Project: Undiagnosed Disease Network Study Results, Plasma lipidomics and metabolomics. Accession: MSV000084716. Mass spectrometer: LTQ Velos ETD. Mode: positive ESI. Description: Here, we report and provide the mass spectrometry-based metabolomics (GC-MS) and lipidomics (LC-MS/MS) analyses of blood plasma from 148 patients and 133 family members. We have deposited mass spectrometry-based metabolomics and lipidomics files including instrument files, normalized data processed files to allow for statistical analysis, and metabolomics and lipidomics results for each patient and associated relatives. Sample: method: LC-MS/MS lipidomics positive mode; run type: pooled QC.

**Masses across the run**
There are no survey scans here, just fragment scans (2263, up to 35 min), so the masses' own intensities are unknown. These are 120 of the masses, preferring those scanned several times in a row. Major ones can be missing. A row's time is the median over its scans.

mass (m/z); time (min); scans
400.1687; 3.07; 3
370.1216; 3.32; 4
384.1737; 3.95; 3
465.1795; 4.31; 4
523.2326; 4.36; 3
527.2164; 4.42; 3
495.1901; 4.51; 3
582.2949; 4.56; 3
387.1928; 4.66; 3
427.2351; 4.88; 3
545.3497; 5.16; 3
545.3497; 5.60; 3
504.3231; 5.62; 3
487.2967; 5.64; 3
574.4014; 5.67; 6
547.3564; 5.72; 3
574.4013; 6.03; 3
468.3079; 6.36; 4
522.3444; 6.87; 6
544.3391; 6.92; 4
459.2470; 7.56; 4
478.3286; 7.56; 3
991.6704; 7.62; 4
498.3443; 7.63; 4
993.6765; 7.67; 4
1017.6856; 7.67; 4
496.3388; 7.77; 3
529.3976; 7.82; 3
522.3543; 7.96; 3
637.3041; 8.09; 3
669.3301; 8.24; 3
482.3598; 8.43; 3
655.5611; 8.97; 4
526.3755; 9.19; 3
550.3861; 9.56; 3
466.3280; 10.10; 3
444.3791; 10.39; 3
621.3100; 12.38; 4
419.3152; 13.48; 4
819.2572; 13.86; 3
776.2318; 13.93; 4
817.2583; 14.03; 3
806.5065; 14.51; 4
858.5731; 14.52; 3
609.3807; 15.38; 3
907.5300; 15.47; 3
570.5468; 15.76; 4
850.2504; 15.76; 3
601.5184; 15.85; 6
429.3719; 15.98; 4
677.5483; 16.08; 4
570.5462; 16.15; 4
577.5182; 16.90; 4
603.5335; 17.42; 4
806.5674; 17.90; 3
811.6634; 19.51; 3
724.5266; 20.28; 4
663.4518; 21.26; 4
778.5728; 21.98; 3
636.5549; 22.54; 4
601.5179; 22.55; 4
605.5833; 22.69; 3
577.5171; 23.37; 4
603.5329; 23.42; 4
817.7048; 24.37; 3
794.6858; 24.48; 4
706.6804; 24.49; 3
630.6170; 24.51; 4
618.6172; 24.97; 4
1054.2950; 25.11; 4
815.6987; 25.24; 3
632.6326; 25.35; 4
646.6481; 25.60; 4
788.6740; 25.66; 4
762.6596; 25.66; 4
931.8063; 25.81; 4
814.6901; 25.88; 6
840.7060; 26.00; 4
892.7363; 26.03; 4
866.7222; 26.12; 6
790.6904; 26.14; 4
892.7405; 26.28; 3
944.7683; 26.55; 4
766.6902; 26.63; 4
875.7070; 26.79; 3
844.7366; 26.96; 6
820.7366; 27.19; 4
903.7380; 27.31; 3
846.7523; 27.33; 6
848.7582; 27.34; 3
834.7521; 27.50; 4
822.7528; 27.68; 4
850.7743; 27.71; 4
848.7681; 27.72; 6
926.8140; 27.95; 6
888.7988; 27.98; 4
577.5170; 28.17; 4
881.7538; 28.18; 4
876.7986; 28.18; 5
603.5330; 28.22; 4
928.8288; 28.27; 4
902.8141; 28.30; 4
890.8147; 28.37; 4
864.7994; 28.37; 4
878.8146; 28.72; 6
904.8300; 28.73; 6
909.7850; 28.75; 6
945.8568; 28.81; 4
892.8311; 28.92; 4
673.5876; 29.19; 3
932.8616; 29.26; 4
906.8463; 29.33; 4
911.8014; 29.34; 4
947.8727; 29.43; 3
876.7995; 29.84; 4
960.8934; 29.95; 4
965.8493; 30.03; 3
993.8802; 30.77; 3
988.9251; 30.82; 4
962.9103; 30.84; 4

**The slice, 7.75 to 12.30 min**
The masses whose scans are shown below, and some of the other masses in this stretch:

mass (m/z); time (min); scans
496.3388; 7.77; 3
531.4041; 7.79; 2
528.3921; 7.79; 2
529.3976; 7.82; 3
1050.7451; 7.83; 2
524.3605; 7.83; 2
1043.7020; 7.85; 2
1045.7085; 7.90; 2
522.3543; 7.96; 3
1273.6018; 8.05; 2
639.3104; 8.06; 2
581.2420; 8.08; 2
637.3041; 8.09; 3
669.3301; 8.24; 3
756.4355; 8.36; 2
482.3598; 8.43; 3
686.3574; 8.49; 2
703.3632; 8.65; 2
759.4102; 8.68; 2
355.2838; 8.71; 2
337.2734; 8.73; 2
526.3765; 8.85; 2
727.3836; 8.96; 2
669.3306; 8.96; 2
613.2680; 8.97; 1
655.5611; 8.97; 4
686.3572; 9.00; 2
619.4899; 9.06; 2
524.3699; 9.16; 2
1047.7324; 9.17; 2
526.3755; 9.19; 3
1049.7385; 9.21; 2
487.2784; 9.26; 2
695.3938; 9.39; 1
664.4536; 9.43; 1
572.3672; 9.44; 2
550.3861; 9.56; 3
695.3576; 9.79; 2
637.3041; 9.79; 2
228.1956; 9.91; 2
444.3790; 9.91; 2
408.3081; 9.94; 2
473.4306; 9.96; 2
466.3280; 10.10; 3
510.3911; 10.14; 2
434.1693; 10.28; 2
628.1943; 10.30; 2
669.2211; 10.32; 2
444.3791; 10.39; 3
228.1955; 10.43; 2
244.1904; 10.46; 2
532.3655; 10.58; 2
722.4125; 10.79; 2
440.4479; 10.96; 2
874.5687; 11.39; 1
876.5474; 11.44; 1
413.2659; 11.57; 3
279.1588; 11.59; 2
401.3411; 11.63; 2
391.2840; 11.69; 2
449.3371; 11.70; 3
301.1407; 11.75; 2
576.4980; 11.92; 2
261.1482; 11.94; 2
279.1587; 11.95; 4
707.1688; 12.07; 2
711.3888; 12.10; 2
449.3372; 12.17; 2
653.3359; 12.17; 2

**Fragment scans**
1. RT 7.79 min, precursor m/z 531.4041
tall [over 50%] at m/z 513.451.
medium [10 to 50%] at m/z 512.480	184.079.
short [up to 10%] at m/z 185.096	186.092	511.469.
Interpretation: Tentative composition C33H55O5+. A better scan would help confirm this. Some main peaks are unassigned, so the spectrum may be mixed.

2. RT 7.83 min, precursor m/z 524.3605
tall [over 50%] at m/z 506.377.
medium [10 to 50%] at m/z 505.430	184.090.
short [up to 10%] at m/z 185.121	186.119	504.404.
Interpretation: Ion formula C26H53NO7P+; adduct and structure open. What was isolated is the M+2 isotope of that ion.

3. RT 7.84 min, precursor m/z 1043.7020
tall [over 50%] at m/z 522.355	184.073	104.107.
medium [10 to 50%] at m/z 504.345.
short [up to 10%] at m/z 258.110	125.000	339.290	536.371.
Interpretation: Ion formula C52H105N2O14P2+; adduct and structure open. (p = 0.99). Likely class: Glycerophospholipids.
Peak assignments: 184.073 C5H15NO4P+; 104.107 C5H14NO+

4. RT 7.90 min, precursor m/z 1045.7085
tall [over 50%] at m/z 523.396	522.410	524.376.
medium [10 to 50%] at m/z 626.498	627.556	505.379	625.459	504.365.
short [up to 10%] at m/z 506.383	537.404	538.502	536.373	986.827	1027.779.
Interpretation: Tentative composition C52H105N2O14P2+. What was isolated is the M+2 isotope of that ion.

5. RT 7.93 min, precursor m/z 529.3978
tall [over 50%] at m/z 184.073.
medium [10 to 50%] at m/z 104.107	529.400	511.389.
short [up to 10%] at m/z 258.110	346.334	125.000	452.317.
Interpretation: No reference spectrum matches. Formula candidates: C32H53N2O4+, score 0.62; C25H58N2O7P+, score 0.34. Top candidate: [M+H]+ of C32H52N2O4. If C32H53N2O4+: assigned product ions: 511.389 C32H51N2O3+, 104.107 C5H14NO+. Neutral losses: H2O to 511.389.

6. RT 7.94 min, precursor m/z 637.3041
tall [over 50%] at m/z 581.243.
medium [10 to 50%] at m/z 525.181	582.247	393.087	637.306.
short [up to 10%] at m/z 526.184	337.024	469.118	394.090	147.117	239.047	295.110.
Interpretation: Tentative composition C33H51O8P2+. (p = 0.58).
Chance of each structure for C33H50O8P2 [M+H]+: CC(C)(C)c1ccc(OP2(=O)OCC3(CO2)COP(=O)(Oc2ccc(C(C)(C)C)cc2C(C)(C)C)OC3)c(C(C)(C)C)c1 (47%); not listed (53%)
Peak assignments: 637.306 C33H51O8P2+ precursor; 581.243 C29H43O8P2+ (C4H8 lost); 525.181 C25H35O8P2+ (C8H16 lost); 469.118 C21H27O8P2+ (C12H24 lost); 393.087 C15H23O8P2+; 337.024 C11H15O8P2+

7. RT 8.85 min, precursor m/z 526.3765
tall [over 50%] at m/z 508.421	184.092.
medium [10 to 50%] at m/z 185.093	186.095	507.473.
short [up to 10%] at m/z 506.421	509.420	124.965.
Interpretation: Tentative composition C26H55NO7P+. What was isolated is the M+2 isotope of that ion.

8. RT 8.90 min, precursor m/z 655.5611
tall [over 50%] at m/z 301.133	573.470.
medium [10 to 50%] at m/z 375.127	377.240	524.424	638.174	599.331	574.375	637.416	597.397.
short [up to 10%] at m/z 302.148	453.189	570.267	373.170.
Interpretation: Tentative composition C38H75N2O6+. A better scan would help confirm this.

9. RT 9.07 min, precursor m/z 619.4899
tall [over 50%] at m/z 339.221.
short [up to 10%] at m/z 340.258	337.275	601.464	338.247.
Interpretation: Tentative composition C36H68NaO6+. A better scan would help confirm this. Some main peaks are unassigned, so the spectrum may be mixed.

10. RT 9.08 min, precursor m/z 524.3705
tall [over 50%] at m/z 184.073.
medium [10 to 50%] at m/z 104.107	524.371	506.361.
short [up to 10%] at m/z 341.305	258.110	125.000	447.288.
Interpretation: LPC 18:0, C26H54NO7P, [M+H]+; lysophosphatidylcholine by its class-specific fragments.
Peak assignments: 524.371 C26H55NO7P+ precursor; 506.361 C26H53NO6P+ (H2O lost); 184.073 C5H15NO4P+; 104.107 C5H14NO+

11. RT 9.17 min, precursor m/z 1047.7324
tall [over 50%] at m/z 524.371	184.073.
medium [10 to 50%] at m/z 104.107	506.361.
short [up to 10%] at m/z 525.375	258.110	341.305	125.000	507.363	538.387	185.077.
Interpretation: Elutes with scan 10, and together they fit one molecule, C26H54NO7P, as [M+H]+ there and [2M+H]+ here. That would make the ion C52H109N2O14P2+.
Peak assignments: 184.073 C5H15NO4P+; 104.107 C5H14NO+

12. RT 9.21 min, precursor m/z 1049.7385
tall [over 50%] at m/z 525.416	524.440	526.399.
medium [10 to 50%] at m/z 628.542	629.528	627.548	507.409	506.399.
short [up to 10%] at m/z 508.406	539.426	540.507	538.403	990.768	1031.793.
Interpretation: Ion formula C52H109N2O14P2+; adduct and structure open. What was isolated is the M+2 isotope of that ion.

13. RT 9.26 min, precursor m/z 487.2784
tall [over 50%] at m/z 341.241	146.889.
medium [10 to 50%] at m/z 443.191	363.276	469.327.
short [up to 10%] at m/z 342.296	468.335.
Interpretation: Tentative composition C23H45NaO7P+. A better scan would help confirm this.

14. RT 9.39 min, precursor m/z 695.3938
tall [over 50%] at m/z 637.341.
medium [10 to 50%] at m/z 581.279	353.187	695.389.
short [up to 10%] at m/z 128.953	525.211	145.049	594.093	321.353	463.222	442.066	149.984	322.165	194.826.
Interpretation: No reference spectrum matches. Formula candidates: C32H59N2O14+, score 0.14.

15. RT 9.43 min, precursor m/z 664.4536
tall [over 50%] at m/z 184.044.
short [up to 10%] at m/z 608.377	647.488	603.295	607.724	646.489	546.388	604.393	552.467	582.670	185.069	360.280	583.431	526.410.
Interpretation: Tentative composition C34H67NO9P+. A better scan would help confirm this. (p = 0.71)

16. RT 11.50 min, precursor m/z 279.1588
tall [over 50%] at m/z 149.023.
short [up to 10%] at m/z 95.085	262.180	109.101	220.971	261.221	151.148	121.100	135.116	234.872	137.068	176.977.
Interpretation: [M+H]+ of C16H22O4; a weak lead is Dibutyl phthalate, CCCCOC(=O)c1ccccc1C(=O)OCCCC or something close to it. (p = 0.51). Likely class: Benzene and substituted derivatives.
Peak assignments: 149.023 C8H5O3+ (C8H18O lost); 109.101 C8H13+ (C8H10O4 lost); 95.085 C7H11+ (C9H12O4 lost)

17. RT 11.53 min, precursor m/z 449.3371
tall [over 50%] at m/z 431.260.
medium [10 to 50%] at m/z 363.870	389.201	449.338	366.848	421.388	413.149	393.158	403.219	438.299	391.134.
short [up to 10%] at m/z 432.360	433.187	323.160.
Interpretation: Tentative composition C26H45N2O4+. A better scan would help confirm this. Some main peaks are unassigned, so the spectrum may be mixed.

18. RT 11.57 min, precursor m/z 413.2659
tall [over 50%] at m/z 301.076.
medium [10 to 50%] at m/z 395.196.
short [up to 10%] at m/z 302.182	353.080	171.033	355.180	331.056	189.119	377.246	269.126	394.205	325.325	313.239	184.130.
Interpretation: Tentative composition C24H38NaO4+. A better scan would help confirm this. Some main peaks are unassigned, so the spectrum may be mixed.

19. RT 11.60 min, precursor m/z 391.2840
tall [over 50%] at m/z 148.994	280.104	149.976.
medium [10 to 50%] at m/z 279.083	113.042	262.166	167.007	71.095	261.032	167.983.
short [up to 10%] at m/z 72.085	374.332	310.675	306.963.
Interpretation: Tentative composition C24H39O4+. A better scan would help confirm this. Some main peaks are unassigned, so the spectrum may be mixed.

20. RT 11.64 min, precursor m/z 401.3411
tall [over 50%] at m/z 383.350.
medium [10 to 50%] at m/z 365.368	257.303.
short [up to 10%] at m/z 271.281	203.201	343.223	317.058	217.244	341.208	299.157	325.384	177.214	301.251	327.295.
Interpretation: Ion formula C27H45O2+; adduct and structure open. A better scan would help confirm this. Some main peaks are unassigned, so the spectrum may be mixed.

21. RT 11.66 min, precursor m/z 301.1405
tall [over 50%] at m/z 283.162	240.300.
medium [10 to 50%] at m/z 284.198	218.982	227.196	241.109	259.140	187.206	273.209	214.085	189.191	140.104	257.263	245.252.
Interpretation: Ion formula C16H22NaO4+; adduct and structure open. A better scan would help confirm this. Some main peaks are unassigned, so the spectrum may be mixed.

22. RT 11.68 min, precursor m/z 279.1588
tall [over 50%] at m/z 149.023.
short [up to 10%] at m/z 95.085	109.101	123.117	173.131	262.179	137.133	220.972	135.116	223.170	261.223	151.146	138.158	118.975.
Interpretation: [M+H]+ of C16H22O4; a weak lead is Dibutyl phthalate, CCCCOC(=O)c1ccccc1C(=O)OCCCC or something close to it. (p = 0.51). Likely class: Benzene and substituted derivatives.
Peak assignments: 149.023 C8H5O3+ (C8H18O lost); 123.117 C9H15+ (C7H8O4 lost); 109.101 C8H13+ (C8H10O4 lost); 95.085 C7H11+ (C9H12O4 lost)

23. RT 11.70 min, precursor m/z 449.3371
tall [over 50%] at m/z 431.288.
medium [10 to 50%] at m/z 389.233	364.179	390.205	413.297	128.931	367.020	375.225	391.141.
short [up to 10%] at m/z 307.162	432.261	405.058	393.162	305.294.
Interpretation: Ion formula C26H45N2O4+; adduct and structure open. A better scan would help confirm this. Some main peaks are unassigned, so the spectrum may be mixed.

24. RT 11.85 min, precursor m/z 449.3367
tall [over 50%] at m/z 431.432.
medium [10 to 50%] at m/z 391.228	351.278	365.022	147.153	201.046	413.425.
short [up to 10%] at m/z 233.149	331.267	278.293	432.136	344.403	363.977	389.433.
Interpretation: Tentative composition C26H45N2O4+. A better scan would help confirm this. Some main peaks are unassigned, so the spectrum may be mixed.

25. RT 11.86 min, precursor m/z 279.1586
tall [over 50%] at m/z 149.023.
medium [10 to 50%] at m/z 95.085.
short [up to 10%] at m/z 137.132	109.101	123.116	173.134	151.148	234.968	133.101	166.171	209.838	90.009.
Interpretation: [M+H]+ of C16H22O4; a weak lead is Dibutyl phthalate, CCCCOC(=O)c1ccccc1C(=O)OCCCC or something close to it. (p = 0.51). Likely class: Benzene and substituted derivatives.
Peak assignments: 149.023 C8H5O3+ (C8H18O lost); 137.132 C10H17+ (C6H6O4 lost); 109.101 C8H13+ (C8H10O4 lost); 95.085 C7H11+ (C9H12O4 lost)

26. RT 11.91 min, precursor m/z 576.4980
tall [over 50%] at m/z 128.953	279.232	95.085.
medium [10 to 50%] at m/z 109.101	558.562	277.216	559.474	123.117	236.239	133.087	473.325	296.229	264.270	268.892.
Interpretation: Tentative composition C36H66NO4+.

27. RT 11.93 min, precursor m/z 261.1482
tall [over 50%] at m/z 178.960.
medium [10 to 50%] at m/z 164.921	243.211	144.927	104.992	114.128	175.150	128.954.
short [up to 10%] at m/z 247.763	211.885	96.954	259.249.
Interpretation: Ion formula C16H21O3+; adduct and structure open. A better scan would help confirm this.

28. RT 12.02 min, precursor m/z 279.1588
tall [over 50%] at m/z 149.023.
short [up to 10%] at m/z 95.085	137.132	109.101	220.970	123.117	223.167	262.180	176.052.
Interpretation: [M+H]+ of C16H22O4; a weak lead is Dibutyl phthalate, CCCCOC(=O)c1ccccc1C(=O)OCCCC or something close to it. (p = 0.52). Likely class: Benzene and substituted derivatives.
Peak assignments: 149.023 C8H5O3+ (C8H18O lost); 137.132 C10H17+ (C6H6O4 lost); 95.085 C7H11+ (C9H12O4 lost)

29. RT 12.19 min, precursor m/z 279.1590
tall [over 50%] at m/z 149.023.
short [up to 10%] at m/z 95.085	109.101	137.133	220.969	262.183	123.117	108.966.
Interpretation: [M+H]+ of C16H22O4; a weak lead is Dibutyl phthalate, CCCCOC(=O)c1ccccc1C(=O)OCCCC or something close to it. (p = 0.52). Likely class: Benzene and substituted derivatives.
Peak assignments: 149.023 C8H5O3+ (C8H18O lost); 95.085 C7H11+ (C9H12O4 lost)

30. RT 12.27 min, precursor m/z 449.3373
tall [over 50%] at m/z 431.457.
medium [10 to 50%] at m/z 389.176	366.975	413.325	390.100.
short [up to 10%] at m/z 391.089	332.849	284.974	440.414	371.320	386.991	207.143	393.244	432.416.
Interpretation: Tentative composition C26H45N2O4+. A better scan would help confirm this. Some main peaks are unassigned, so the spectrum may be mixed.

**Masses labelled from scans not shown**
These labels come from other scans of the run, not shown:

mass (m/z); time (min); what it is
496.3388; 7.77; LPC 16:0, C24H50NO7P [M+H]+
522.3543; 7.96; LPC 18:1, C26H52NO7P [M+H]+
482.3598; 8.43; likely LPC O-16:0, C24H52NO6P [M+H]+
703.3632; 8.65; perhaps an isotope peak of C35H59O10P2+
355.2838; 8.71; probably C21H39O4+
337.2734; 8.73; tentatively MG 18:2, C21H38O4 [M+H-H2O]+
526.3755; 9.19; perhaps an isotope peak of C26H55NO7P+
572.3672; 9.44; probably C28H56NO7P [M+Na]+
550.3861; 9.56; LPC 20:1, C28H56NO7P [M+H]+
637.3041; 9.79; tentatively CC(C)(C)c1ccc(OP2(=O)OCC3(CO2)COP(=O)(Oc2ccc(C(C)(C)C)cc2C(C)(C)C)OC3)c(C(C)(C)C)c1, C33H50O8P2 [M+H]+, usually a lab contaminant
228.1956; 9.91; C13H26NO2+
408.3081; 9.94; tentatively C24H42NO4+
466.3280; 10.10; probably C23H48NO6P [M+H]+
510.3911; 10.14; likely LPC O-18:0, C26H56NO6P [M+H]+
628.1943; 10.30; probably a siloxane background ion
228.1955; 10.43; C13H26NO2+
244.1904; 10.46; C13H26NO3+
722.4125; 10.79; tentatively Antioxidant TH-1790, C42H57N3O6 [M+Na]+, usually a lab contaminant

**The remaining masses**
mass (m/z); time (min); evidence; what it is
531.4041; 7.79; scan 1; tentatively C33H55O5+ (the spectrum may be mixed)
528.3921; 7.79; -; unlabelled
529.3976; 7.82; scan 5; unlabelled
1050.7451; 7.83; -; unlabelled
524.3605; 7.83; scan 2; perhaps an isotope peak of C26H53NO7P+
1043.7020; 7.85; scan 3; C52H105N2O14P2+
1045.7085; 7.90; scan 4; perhaps an isotope peak of C52H105N2O14P2+
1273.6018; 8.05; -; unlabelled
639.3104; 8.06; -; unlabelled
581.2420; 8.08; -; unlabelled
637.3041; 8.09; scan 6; tentatively C33H51O8P2+
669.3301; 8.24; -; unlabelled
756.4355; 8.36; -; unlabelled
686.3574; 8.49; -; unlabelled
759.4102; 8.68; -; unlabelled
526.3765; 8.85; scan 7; perhaps an isotope peak of C26H55NO7P+
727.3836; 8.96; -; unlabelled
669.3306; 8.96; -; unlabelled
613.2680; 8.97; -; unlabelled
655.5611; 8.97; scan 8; tentatively C38H75N2O6+
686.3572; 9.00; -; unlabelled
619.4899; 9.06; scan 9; tentatively C36H68NaO6+ (the spectrum may be mixed)
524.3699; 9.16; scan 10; LPC 18:0, C26H54NO7P [M+H]+
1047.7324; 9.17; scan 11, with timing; probably [2M+H]+ of the molecule that gives 524.3699 (LPC 18:0)
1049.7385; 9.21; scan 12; perhaps an isotope peak of C52H109N2O14P2+
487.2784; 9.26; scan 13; tentatively C23H45NaO7P+
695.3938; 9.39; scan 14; unlabelled
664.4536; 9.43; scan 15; tentatively C34H67NO9P+
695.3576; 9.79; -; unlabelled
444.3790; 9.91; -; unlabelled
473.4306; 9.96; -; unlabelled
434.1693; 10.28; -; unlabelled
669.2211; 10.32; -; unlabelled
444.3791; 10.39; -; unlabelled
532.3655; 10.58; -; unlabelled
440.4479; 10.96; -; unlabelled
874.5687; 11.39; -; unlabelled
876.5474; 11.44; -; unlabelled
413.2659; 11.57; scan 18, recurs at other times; tentatively C24H38NaO4+ (the spectrum may be mixed) (perhaps background, or a peak's tail)
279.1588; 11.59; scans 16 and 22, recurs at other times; tentatively Dibutyl phthalate or an isomer, C16H22O4 [M+H]+, usually a lab contaminant (perhaps background, or a peak's tail)
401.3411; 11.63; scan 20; probably C27H45O2+ (the spectrum may be mixed)
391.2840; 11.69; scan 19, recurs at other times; tentatively C24H39O4+ (the spectrum may be mixed) (perhaps background, or a peak's tail)
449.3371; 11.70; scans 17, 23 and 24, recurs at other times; tentatively C26H45N2O4+ (the spectrum may be mixed) (perhaps background, or a peak's tail)
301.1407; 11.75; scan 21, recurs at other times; probably C16H22NaO4+ (the spectrum may be mixed) (perhaps background, or a peak's tail)
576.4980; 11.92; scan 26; tentatively C36H66NO4+
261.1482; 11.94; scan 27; probably C16H21O3+
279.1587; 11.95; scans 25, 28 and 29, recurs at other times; tentatively Dibutyl phthalate or an isomer, C16H22O4 [M+H]+, usually a lab contaminant (perhaps background, or a peak's tail)
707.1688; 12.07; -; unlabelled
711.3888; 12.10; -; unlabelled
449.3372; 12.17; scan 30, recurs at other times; tentatively C26H45N2O4+ (the spectrum may be mixed) (perhaps background, or a peak's tail)
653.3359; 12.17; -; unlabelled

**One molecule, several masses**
- At 9.16 min, 2 masses probably come from one molecule, LPC 18:0 (C26H54NO7P): 524.3699 [M+H]+ and 1047.7324 [2M+H]+.